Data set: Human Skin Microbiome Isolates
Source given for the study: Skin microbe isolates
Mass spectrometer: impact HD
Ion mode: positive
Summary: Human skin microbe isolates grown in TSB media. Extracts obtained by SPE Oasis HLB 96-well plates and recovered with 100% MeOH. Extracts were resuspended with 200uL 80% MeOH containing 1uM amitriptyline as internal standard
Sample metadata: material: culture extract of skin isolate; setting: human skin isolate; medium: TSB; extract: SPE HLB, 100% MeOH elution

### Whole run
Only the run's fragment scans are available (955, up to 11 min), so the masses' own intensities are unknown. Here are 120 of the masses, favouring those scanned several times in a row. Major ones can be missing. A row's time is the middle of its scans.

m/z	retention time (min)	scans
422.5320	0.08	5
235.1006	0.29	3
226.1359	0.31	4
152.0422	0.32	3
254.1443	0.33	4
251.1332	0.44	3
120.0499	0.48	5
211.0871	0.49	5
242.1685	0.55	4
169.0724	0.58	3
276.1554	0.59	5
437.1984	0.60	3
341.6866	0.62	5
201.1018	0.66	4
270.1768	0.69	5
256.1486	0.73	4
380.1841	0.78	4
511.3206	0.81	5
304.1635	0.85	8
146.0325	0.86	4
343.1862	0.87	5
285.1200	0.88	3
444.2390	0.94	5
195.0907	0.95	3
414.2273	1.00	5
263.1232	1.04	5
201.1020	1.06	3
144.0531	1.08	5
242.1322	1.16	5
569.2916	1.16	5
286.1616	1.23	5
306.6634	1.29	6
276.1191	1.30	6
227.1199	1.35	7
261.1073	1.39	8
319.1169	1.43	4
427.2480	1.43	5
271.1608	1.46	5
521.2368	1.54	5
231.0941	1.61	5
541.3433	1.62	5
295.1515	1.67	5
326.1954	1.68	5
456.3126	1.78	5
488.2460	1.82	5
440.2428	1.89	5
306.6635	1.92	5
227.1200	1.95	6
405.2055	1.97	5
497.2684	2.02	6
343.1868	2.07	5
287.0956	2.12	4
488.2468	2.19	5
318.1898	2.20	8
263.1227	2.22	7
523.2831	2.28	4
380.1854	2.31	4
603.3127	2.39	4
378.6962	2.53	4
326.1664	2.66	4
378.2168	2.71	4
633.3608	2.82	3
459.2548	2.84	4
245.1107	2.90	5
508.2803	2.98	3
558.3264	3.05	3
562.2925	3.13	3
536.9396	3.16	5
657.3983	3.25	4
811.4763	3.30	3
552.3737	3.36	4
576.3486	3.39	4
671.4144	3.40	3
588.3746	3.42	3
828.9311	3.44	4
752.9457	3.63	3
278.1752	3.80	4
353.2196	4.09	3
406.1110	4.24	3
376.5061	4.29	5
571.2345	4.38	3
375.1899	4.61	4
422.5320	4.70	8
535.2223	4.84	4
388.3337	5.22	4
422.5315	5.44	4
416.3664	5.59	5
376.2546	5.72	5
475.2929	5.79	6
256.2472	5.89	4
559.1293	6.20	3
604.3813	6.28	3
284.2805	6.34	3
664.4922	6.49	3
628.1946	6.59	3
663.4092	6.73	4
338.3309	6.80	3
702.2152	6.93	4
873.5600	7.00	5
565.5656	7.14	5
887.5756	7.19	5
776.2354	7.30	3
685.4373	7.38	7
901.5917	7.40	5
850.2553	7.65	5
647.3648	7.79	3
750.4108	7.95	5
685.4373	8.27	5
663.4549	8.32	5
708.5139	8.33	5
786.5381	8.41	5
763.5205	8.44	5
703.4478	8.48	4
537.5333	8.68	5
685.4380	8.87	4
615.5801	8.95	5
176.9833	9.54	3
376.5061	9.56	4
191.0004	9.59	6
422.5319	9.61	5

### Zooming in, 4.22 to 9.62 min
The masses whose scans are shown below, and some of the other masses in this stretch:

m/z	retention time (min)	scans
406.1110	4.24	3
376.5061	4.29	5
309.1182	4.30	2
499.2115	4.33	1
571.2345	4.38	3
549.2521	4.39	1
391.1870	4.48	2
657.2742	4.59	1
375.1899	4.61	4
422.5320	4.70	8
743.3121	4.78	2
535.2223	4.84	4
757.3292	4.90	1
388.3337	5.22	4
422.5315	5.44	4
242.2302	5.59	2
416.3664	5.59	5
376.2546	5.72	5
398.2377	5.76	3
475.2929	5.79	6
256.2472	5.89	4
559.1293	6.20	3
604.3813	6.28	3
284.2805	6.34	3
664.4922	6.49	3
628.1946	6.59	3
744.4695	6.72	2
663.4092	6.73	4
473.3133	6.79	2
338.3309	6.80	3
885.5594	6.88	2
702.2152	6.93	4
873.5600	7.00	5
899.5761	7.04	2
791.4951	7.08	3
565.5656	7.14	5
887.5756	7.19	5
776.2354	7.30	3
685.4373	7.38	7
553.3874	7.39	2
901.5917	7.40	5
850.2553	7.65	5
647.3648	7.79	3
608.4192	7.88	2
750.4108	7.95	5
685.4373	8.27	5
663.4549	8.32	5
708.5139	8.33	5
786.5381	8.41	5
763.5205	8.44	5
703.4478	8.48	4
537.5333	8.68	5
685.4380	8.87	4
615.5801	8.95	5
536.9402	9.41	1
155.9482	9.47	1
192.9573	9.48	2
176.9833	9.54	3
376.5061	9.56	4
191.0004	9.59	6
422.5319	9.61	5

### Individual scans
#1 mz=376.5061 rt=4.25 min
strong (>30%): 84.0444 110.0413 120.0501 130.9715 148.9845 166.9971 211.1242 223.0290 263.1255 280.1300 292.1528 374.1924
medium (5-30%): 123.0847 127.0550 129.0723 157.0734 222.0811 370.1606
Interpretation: Reads as inorganic or metal-containing ion. A better scan would help confirm this. (p = 0.74)

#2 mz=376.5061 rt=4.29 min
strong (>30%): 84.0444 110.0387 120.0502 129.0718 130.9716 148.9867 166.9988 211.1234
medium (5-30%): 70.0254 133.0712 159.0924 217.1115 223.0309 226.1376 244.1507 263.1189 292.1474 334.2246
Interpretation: Reads as inorganic or metal-containing ion. A better scan would help confirm this. (p = 0.70)

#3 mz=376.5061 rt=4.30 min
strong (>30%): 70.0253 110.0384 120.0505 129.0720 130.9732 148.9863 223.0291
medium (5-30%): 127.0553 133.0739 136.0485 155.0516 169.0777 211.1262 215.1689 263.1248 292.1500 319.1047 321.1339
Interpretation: Reads as inorganic or metal-containing ion. A better scan would help confirm this. (p = 0.70)

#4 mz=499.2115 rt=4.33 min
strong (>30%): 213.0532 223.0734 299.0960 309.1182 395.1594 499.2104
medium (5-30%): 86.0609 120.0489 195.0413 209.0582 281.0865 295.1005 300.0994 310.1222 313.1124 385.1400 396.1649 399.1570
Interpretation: No formula scored well. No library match.

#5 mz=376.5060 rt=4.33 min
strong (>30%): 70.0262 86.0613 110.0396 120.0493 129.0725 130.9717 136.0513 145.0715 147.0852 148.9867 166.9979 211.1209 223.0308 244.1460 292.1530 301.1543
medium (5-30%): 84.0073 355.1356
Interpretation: Reads as inorganic or metal-containing ion. A better scan would help confirm this. (p = 0.68)

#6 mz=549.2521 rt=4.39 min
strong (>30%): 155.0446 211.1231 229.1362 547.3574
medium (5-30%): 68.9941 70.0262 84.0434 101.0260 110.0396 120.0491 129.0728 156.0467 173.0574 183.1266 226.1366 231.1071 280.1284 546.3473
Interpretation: Fragments with one fitting formula: 155.0446 C6H7N2O3+. No formula scored well. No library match.

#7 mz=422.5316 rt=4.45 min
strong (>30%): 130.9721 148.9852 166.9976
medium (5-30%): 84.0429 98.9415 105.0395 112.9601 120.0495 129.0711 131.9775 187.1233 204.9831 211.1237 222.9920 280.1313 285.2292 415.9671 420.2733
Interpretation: Reads as inorganic or metal-containing ion. (p = 0.80)

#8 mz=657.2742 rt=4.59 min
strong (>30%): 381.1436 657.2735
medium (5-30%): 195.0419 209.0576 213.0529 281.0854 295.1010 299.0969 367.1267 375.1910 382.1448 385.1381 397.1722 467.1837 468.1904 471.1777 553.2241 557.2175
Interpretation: No formula scored well. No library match.

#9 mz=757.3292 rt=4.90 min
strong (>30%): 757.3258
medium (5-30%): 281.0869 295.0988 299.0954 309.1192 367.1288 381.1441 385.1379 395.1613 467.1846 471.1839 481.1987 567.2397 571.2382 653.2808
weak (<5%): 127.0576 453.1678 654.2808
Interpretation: No formula scored well. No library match.

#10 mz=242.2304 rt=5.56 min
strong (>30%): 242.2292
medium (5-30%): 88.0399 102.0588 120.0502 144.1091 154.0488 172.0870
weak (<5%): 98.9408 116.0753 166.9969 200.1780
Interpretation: No formula scored well. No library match.

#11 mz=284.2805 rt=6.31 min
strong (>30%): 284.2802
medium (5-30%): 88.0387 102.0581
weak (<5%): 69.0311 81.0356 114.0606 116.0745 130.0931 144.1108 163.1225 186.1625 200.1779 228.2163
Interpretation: Mass differences fit C4H8 to 228.2163. No formula scored well. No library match.

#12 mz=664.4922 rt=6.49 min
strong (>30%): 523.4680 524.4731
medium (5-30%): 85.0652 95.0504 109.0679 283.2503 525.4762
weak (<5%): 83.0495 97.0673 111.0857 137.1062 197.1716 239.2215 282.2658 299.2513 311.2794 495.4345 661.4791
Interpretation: The ion is C35H71NO8P+.

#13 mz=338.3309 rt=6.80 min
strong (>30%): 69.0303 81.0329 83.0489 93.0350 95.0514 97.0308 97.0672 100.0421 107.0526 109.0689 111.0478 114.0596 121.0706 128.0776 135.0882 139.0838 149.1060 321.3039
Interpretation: Mass differences fit NH3 to 321.3039. Fragments with one fitting formula: 83.0489 C5H7O+. No formula scored well. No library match.

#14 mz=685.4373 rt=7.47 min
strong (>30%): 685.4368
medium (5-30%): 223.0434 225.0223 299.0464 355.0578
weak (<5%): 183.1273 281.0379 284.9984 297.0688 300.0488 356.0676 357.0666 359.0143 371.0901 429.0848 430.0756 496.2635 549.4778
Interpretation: The ion is C42H63NaO4P+. Another ion of the same compound would help confirm this.

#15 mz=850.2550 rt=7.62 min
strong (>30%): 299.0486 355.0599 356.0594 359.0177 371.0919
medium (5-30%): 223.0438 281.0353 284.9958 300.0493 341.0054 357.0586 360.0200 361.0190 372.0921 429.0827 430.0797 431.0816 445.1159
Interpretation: Ion formula probably C42H44NO18+. Another ion of the same compound would help confirm this. (p = 0.73).
Fragment ions: 284.9958 C6H7NO12+• | 356.0594 C11H16O13+• | 361.0190 C16H9O10+ | 371.0919 C23H15O5+ | 372.0921 C15H18NO10+ | 429.0827 C21H17O10+ | 431.0816 C17H19O13+

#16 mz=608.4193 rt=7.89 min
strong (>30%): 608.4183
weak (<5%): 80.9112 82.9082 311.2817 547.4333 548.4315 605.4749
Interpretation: Ion formula probably C31H64NO6P2+. A better scan would help confirm this.

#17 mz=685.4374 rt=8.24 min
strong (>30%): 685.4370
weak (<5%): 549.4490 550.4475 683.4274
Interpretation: The ion is C42H63NaO4P+. Another ion of the same compound would help confirm this.

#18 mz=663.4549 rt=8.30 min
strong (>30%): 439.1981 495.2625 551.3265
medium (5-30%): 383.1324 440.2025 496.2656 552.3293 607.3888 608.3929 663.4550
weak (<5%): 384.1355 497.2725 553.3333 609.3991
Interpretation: The ion is C42H64O4P+. A better scan would help confirm this.

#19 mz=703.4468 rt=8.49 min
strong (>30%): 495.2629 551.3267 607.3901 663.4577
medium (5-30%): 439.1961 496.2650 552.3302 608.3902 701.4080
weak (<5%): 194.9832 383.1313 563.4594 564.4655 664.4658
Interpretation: Ion formula probably C42H65NaO5P+. (p = 0.87).
Fragment ions: 495.2629 C28H41NaO4P+

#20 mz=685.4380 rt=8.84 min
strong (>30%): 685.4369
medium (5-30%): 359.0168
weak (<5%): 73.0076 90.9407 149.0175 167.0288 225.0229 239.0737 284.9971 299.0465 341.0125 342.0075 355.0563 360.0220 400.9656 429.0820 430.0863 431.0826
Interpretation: Ion formula probably C42H63NaO4P+. Another ion of the same compound would help confirm this.

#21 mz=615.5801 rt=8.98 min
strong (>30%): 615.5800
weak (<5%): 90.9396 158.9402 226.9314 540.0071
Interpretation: Reads as inorganic or metal-containing ion. (p = 0.80)

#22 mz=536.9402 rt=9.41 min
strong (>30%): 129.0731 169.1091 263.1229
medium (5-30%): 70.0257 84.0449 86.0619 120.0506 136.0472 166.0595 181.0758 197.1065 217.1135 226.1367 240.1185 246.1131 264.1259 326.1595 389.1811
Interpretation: Fragments with one fitting formula: 84.0449 C4H6NO+. No formula scored well. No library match.

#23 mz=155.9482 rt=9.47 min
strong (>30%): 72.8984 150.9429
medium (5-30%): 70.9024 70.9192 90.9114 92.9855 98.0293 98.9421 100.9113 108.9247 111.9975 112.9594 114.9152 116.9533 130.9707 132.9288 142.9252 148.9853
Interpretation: Reads as inorganic or metal-containing ion. (p = 0.80)

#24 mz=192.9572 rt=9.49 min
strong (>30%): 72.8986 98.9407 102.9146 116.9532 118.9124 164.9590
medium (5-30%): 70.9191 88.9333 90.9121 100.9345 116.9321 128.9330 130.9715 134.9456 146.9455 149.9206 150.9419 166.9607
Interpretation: Reads as inorganic or metal-containing ion. (p = 0.80)

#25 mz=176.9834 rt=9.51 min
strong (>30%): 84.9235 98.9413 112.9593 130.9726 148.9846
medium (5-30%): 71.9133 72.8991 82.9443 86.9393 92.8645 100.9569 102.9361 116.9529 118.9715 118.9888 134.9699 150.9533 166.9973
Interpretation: Reads as inorganic or metal-containing ion. (p = 0.80)

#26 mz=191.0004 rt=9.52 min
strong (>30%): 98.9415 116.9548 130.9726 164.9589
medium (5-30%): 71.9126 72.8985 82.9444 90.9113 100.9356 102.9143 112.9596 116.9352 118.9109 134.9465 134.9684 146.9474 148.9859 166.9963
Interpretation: Reads as inorganic or metal-containing ion. (p = 0.80)

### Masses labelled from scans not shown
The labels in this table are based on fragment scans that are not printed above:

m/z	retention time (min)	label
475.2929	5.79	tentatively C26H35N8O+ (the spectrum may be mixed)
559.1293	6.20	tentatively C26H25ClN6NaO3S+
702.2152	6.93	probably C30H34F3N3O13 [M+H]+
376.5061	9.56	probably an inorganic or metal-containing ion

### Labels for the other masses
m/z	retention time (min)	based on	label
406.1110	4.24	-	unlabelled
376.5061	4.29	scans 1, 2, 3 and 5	probably an inorganic or metal-containing ion
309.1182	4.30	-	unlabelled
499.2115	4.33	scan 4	unlabelled
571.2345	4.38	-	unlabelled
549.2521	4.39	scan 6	unlabelled
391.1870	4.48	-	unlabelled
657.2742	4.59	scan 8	unlabelled
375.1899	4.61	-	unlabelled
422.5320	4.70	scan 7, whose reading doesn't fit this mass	unlabelled
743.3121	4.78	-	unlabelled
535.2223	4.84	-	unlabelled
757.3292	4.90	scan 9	unlabelled
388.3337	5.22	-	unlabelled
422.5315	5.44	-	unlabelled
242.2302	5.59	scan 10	unlabelled
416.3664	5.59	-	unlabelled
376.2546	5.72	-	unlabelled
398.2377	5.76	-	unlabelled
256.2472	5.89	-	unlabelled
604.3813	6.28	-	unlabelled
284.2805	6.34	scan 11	unlabelled
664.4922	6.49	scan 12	probably C35H71NO8P+
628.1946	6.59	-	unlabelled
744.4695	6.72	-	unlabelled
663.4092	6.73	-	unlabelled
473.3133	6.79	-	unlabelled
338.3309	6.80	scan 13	unlabelled
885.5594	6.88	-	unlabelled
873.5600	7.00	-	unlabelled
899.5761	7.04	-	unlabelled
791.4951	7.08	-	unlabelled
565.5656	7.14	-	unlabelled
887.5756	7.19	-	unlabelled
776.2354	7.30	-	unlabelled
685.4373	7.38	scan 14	probably C42H63NaO4P+
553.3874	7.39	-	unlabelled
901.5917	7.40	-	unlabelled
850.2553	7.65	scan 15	tentatively C42H44NO18+
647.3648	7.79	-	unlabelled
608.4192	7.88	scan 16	tentatively C31H64NO6P2+
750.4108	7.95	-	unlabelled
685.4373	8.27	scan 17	probably C42H63NaO4P+
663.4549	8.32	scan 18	probably C42H64O4P+
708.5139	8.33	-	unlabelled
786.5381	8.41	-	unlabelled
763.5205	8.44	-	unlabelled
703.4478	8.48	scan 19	tentatively C42H65NaO5P+
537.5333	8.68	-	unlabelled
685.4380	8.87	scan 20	tentatively C42H63NaO4P+
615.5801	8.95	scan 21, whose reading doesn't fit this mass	unlabelled
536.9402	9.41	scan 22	unlabelled
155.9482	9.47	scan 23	probably an inorganic or metal-containing ion
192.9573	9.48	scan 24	probably an inorganic or metal-containing ion
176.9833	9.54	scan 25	probably an inorganic or metal-containing ion
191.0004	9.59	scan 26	probably an inorganic or metal-containing ion
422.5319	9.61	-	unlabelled